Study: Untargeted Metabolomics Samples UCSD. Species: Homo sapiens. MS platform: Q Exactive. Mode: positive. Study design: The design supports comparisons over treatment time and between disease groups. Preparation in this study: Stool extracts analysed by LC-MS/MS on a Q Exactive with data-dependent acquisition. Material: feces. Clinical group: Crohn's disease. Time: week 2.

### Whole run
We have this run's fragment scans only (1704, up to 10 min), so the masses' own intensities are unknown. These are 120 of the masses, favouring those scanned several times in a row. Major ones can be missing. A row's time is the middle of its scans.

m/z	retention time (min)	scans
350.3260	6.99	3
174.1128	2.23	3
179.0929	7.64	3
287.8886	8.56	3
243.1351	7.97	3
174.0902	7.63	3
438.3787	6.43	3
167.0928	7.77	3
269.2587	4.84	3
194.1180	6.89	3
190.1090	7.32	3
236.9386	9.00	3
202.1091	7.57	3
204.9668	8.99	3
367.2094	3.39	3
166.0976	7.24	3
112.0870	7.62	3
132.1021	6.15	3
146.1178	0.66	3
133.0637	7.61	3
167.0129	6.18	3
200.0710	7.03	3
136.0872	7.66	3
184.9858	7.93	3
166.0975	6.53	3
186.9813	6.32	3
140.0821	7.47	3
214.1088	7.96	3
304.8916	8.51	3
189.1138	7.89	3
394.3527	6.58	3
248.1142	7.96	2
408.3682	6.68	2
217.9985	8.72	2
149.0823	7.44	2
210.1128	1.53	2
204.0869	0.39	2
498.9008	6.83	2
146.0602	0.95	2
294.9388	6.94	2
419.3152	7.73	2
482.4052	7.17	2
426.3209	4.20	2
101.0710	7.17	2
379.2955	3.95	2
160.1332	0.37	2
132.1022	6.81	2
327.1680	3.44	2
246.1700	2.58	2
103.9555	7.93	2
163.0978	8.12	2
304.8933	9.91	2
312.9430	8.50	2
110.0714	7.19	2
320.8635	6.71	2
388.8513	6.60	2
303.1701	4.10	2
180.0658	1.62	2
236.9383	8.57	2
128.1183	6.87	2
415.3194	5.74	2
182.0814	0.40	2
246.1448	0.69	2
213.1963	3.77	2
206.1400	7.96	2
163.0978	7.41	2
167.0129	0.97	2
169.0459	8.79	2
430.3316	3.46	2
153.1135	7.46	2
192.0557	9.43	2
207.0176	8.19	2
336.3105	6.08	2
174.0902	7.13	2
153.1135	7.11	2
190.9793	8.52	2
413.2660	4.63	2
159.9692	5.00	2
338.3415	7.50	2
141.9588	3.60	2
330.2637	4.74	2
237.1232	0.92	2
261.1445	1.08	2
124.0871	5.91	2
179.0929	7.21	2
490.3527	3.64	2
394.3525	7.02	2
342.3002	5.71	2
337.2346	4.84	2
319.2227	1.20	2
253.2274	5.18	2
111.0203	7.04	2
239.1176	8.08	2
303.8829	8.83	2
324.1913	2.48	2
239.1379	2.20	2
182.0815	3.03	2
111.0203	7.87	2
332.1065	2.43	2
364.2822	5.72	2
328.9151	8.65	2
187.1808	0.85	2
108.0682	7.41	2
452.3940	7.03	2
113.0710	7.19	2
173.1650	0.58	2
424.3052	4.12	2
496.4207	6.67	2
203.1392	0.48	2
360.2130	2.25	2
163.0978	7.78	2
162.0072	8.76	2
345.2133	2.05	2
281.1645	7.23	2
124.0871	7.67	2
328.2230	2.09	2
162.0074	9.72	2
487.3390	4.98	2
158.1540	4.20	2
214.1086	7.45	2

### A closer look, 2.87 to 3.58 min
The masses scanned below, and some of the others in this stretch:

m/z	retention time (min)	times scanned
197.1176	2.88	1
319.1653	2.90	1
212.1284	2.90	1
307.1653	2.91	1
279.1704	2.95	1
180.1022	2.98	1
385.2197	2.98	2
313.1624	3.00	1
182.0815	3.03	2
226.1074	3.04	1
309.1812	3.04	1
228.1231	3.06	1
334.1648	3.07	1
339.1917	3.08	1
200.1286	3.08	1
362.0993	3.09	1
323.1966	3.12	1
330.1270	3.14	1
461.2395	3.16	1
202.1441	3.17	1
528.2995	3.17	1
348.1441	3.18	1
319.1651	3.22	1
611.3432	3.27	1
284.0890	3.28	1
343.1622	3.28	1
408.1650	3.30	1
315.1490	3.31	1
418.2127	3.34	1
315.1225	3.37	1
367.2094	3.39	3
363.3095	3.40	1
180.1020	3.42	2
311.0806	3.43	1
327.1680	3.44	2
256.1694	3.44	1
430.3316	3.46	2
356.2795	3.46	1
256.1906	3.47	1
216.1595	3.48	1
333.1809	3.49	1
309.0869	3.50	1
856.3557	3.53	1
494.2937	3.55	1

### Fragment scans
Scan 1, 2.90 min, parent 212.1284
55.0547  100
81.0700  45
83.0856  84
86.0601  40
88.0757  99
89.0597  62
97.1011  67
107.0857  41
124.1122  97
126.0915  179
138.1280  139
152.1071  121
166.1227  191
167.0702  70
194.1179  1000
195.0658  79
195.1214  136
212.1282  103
Likely formula C11H17NO3 ([M+H]+, ion C11H18NO3+). Confidence 0.83.
Peak formulas, by exact mass: 55.0547 C4H7+; 81.0700 C6H9+; 83.0856 C6H11+; 86.0601 C4H8NO+; 88.0757 C4H10NO+; 97.1011 C7H13+; 107.0857 C8H11+; 124.1122 C8H14N+ (loss of C3H4O3); 126.0915 C7H12NO+ (loss of C4H6O2); 138.1280 C9H16N+ (loss of C2H2O3); 152.1071 C9H14NO+ (loss of C2H4O2); 166.1227 C10H16NO+ (loss of CH2O2); 167.0702 C9H11O3+ (loss of C2H7N); 194.1179 C11H16NO2+ (loss of H2O); 212.1282 C11H18NO3+ (precursor)

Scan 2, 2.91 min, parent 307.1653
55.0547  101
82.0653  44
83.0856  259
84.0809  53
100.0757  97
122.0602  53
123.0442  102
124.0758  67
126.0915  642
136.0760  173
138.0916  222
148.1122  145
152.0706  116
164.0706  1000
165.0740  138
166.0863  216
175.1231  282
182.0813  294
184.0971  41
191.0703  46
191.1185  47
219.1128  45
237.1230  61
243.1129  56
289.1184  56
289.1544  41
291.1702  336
Best ion formula, uncertain: C16H23N2O4+. Confidence 0.51.
Peak formulas, by exact mass: 55.0547 C4H7+; 82.0653 C5H8N+; 83.0856 C6H11+; 84.0809 C5H10N+; 100.0757 C5H10NO+; 122.0602 C7H8NO+; 123.0442 C7H7O2+; 124.0758 C7H10NO+; 126.0915 C7H12NO+; 136.0760 C8H10NO+; 138.0916 C8H12NO+; 148.1122 C10H14N+; 152.0706 C8H10NO2+; 164.0706 C9H10NO2+; 166.0863 C9H12NO2+; 175.1231 C11H15N2+; 182.0813 C9H12NO3+; 184.0971 C9H14NO3+; 191.0703 C11H11O3+; 191.1185 C11H15N2O+; 219.1128 C12H15N2O2+ (loss of C4H8O2); 237.1230 C12H17N2O3+ (loss of C4H6O); 243.1129 C14H15N2O2+; 289.1544 C16H21N2O3+ (loss of H2O)

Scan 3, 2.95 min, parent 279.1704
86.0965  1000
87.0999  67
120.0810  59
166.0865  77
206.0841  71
H-Leu-Phe-OH, C15H22N2O3, [M+H]+, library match (level 2). SMILES CC(C)CC(N)C(=O)NC(Cc1ccccc1)C(=O)O A positional isomer or stereoisomer could give the same spectrum.
Peak formulas, by exact mass: 86.0965 C5H12N+; 120.0810 C8H10N+; 166.0865 C9H12NO2+

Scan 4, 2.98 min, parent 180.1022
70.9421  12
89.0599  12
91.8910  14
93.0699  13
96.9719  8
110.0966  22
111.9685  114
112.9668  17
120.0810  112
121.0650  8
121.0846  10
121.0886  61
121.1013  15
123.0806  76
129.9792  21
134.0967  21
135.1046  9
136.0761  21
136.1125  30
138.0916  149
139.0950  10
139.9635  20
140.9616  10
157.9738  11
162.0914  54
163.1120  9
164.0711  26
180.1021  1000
The ion is C10H14NO2+. Confidence 1.00.
Peak formulas, by exact mass: 93.0699 C7H9+ (loss of C3H5NO2); 110.0966 C7H12N+ (loss of C3H2O2); 120.0810 C8H10N+ (loss of C2H4O2); 121.0650 C8H9O+ (loss of C2H5NO); 121.0886 C8H11N+•; 121.1013 C9H13+ (loss of CHNO2); 123.0806 C8H11O+ (loss of C2H3NO); 134.0967 C9H12N+ (loss of CH2O2); 136.0761 C8H10NO+ (loss of C2H4O); 136.1125 C9H14N+ (loss of CO2); 138.0916 C8H12NO+ (loss of C2H2O); 162.0914 C10H12NO+ (loss of H2O); 164.0711 C9H10NO2+ (loss of CH4); 180.1021 C10H14NO2+ (precursor)

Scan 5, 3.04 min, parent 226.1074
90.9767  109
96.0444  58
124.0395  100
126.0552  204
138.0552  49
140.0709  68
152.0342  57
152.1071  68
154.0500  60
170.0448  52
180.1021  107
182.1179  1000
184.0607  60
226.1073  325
Likely formula C11H15NO4 ([M+H]+, ion C11H16NO4+). Confidence 0.88.
Peak formulas, by exact mass: 96.0444 C5H6NO+; 124.0395 C6H6NO2+; 126.0552 C6H8NO2+; 138.0552 C7H8NO2+ (loss of C4H8O2); 140.0709 C7H10NO2+ (loss of C4H6O2); 152.0342 C7H6NO3+ (loss of C4H10O); 152.1071 C9H14NO+ (loss of C2H2O3); 154.0500 C7H8NO3+ (loss of C4H8O); 170.0448 C7H8NO4+ (loss of C4H8); 180.1021 C10H14NO2+ (loss of CH2O2); 182.1179 C10H16NO2+ (loss of CO2); 184.0607 C8H10NO4+ (loss of C3H6); 226.1073 C11H16NO4+ (precursor)

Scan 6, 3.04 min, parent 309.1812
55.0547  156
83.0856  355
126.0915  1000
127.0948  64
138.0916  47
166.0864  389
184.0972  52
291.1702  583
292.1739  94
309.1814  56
Formula only (level 4): C16H24N2O4, [M+H]+.
Peak formulas, by exact mass: 55.0547 C4H7+; 83.0856 C6H11+; 126.0915 C7H12NO+; 138.0916 C8H12NO+; 166.0864 C9H12NO2+; 184.0972 C9H14NO3+; 291.1702 C16H23N2O3+ (loss of H2O); 309.1814 C16H25N2O4+ (precursor)

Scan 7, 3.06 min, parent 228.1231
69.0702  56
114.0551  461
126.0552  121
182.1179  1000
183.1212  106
Likely formula C11H17NO4 ([M+H]+, ion C11H18NO4+). Confidence 0.99.
Candidates for C11H17NO4 [M+H]+, with the chance of each: 2-(2,6-dioxopiperidin-1-yl)-4-methylpentanoic acid, CC(C)CC(C(=O)O)N1C(=O)CCCC1=O, p=0.15; 2-(2,6-dioxopiperidin-1-yl)-3-methylpentanoic acid, CCC(C)C(C(=O)O)N1C(=O)CCCC1=O, p=0.14; 2-(2,6-dioxopiperidin-1-yl)hexanoic acid, CCCCC(C(=O)O)N1C(=O)CCCC1=O, p=0.08; none of these, p=0.63
Peak formulas, by exact mass: 69.0702 C5H9+; 114.0551 C5H8NO2+; 126.0552 C6H8NO2+; 182.1179 C10H16NO2+ (loss of CH2O2)

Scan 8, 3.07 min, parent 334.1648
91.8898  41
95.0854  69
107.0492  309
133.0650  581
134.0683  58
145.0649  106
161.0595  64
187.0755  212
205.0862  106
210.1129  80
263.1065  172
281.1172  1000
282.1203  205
Likely formula C18H20O5 ([M+NH4]+, ion C18H24NO5+). Confidence 0.95.
Peak formulas, by exact mass: 95.0854 C7H11+; 107.0492 C7H7O+; 133.0650 C9H9O+; 145.0649 C10H9O+; 161.0595 C10H9O2+; 187.0755 C12H11O2+; 205.0862 C12H13O3+; 210.1129 C11H16NO3+; 263.1065 C18H15O2+; 281.1172 C18H17O3+ (loss of 2 H2O + NH3)

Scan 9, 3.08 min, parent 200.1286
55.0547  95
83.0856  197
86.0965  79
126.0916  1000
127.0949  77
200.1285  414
Likely formula C10H17NO3 ([M+H]+, ion C10H18NO3+). Confidence 0.96.
Peak formulas, by exact mass: 55.0547 C4H7+; 83.0856 C6H11+; 86.0965 C5H12N+; 126.0916 C7H12NO+ (loss of C3H6O2); 200.1285 C10H18NO3+ (precursor)

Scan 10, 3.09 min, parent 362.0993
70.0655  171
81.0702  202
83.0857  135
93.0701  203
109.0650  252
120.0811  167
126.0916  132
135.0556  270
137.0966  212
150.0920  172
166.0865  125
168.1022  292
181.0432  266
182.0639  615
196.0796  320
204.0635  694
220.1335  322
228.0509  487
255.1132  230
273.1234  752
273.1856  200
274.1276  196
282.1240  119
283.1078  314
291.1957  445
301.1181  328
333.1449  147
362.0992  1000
Best ion formula, uncertain: C19H17NNaO5+. Another ion of the same compound would help confirm this.

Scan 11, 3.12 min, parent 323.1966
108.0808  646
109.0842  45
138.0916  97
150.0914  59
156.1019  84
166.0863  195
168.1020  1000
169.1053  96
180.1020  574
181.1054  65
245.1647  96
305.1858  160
Best ion formula, uncertain: C17H27N2O4+. Confidence 0.64.
Peak formulas, by exact mass: 108.0808 C7H10N+; 138.0916 C8H12NO+; 150.0914 C9H12NO+; 156.1019 C8H14NO2+; 166.0863 C9H12NO2+; 168.1020 C9H14NO2+; 180.1020 C10H14NO2+; 245.1647 C15H21N2O+ (loss of C2H6O3); 305.1858 C17H25N2O3+ (loss of H2O)

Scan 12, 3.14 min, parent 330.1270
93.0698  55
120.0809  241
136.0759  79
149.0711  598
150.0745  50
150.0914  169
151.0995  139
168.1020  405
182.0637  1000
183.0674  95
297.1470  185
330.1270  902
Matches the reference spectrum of Ufiprazole. Formula C17H19N3O2S, ion [M+H]+, structure COc1ccc2nc(SCc3ncc(C)c(OC)c3C)[nH]c2c1.
Peak formulas, by exact mass: 120.0809 C8H10N+; 136.0759 C8H10NO+ from *c1ncc(C)c(OC)c1C; 149.0711 C8H9N2O+ from *c1nc2ccc(OC)cc2[nH]1; 150.0914 C9H12NO+ from *Cc1ncc(C)c(OC)c1C; 151.0995 C9H13NO+•; 168.1020 C9H14NO2+; 182.0637 C9H12NOS+ from *SCc1ncc(C)c(OC)c1C; 297.1470 C17H19N3O2+•; 330.1270 C17H20N3O2S+ (precursor)

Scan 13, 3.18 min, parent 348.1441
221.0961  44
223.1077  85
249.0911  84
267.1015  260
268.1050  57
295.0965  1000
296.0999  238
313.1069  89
Likely formula C18H18O6 ([M+NH4]+, ion C18H22NO6+). Confidence 0.99.
Candidates for C18H18O6 [M+NH4]+, with the chance of each: O=C(O)CCc1ccc(O)c(-c2cc(CCC(=O)O)ccc2O)c1, p=0.21; 2,2-bis(3-hydroxyphenyl)hexanedioic acid, O=C(O)CCCC(C(=O)O)(c1cccc(O)c1)c1cccc(O)c1, p=0.05; none of these, p=0.74
Peak formulas, by exact mass: 221.0961 C16H13O+; 249.0911 C17H13O2+; 267.1015 C17H15O3+; 295.0965 C18H15O4+ (loss of 2 H2O + NH3); 313.1069 C18H17O5+ (loss of H2O + NH3)

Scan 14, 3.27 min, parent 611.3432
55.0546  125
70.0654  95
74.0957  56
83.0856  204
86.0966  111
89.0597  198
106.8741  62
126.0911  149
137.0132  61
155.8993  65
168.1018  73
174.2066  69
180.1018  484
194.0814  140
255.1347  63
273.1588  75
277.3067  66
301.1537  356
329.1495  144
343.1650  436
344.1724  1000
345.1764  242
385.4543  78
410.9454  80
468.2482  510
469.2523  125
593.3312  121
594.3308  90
Likely formula C33H46N4O7 ([M+H]+, ion C33H47N4O7+). Confidence 0.93. Class: Tetrapyrroles and derivatives.
Peak formulas, by exact mass: 55.0546 C4H7+; 70.0654 C4H8N+; 74.0957 C4H12N+; 83.0856 C6H11+; 86.0966 C5H12N+; 126.0911 C7H12NO+; 168.1018 C9H14NO2+; 180.1018 C10H14NO2+; 194.0814 C10H12NO3+; 255.1347 C12H19N2O4+; 329.1495 C18H21N2O4+; 343.1650 C19H23N2O4+; 344.1724 C19H24N2O4+•; 468.2482 C26H34N3O5+

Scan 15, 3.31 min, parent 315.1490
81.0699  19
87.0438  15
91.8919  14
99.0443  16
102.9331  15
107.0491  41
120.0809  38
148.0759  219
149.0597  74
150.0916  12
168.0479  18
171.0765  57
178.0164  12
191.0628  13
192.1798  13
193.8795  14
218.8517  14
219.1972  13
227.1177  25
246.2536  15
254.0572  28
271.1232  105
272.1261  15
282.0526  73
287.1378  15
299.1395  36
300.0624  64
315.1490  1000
Small ions: 171.0765 C7H11N2O3+, 150.0916 C9H12NO+, 120.0809 C8H10N+, 107.0491 C7H7O+, 99.0443 C5H7O2+, 87.0438 C4H7O2+, 81.0699 C6H9+. Candidate ion formulas, none certain: C13H23N4O3S+, score 0.08. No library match.

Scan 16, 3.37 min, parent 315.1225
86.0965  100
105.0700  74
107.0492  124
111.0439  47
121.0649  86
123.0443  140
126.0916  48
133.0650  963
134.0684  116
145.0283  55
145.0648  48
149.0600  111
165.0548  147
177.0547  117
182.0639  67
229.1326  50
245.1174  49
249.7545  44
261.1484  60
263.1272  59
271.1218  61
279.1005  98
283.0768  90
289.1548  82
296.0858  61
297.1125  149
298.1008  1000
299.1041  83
Precursor loses H2O to 297.1125. Small ions: 123.0443 C7H7O2+, 121.0649 C8H9O+, 107.0492 C7H7O+, 105.0700 C8H9+, 86.0965 C5H12N+. Formula: undetermined. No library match.

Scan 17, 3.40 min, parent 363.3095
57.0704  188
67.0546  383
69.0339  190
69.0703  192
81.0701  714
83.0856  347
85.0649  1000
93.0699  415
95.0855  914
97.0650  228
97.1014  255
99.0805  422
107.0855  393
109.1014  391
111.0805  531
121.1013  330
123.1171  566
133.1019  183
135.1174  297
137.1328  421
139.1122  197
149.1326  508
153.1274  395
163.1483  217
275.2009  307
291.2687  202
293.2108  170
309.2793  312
Likely formula C20H42O5 ([M+H]+, ion C20H43O5+). Confidence 0.91.
Peak formulas, by exact mass: 57.0704 C4H9+; 67.0546 C5H7+; 69.0339 C4H5O+; 69.0703 C5H9+; 81.0701 C6H9+; 83.0856 C6H11+; 85.0649 C5H9O+; 93.0699 C7H9+; 95.0855 C7H11+; 97.0650 C6H9O+; 97.1014 C7H13+; 99.0805 C6H11O+; 107.0855 C8H11+; 109.1014 C8H13+; 111.0805 C7H11O+; 121.1013 C9H13+; 123.1171 C9H15+; 133.1019 C10H13+; 135.1174 C10H15+; 137.1328 C10H17+; 139.1122 C9H15O+; 149.1326 C11H17+; 153.1274 C10H17O+; 163.1483 C12H19+; 291.2687 C20H35O+; 309.2793 C20H37O2+ (loss of 3 H2O)

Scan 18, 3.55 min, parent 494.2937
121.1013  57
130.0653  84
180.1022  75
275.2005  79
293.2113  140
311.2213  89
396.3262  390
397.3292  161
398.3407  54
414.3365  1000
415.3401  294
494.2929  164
Likely formula C27H43NO5S ([M+H]+, ion C27H44NO5S+). Confidence 0.78.
Peak formulas, by exact mass: 121.1013 C9H13+; 130.0653 C9H8N+; 180.1022 C10H14NO2+; 275.2005 C18H27O2+; 293.2113 C18H29O3+; 311.2213 C18H31O4+; 396.3262 C27H42NO+ (loss of H2O4S); 398.3407 C27H44NO+ (loss of O4S); 414.3365 C27H44NO2+ (loss of SO3); 494.2929 C27H44NO5S+ (precursor)

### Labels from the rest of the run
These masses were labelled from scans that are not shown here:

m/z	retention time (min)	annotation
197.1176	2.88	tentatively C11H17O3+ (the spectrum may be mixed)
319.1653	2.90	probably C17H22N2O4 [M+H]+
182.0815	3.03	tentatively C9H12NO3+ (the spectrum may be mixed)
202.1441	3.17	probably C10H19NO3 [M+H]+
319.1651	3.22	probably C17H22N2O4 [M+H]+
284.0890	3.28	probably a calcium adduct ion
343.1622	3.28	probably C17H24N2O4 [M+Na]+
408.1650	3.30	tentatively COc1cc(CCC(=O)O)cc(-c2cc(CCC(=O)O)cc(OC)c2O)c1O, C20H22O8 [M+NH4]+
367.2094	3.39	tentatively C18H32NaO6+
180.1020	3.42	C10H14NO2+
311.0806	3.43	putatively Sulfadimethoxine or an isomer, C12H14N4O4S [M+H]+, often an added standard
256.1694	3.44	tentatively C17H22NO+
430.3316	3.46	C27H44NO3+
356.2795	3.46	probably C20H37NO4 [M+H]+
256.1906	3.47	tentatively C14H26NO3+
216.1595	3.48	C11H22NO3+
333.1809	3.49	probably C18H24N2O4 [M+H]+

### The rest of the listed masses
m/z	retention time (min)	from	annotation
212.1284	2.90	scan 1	probably C11H17NO3 [M+H]+
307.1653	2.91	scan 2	tentatively C16H23N2O4+
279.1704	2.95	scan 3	putatively H-Leu-Phe-OH or an isomer, C15H22N2O3 [M+H]+
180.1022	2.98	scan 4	C10H14NO2+
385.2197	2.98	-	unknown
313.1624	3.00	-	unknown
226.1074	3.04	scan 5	probably C11H15NO4 [M+H]+
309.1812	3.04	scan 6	probably C16H24N2O4 [M+H]+
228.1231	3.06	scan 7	probably C11H17NO4 [M+H]+
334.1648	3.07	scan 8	probably C18H20O5 [M+NH4]+
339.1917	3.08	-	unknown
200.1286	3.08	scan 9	probably C10H17NO3 [M+H]+
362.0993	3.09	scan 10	tentatively C19H17NNaO5+
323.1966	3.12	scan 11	tentatively C17H27N2O4+
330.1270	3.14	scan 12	putatively Ufiprazole, C17H19N3O2S [M+H]+
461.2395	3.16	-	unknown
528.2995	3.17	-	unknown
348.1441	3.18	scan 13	probably C18H18O6 [M+NH4]+
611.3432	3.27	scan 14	probably C33H46N4O7 [M+H]+
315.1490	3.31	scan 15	unknown
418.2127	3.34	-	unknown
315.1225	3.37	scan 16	unknown
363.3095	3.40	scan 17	probably C20H42O5 [M+H]+
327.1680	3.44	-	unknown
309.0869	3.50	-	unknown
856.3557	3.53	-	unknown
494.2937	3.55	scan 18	probably C27H43NO5S [M+H]+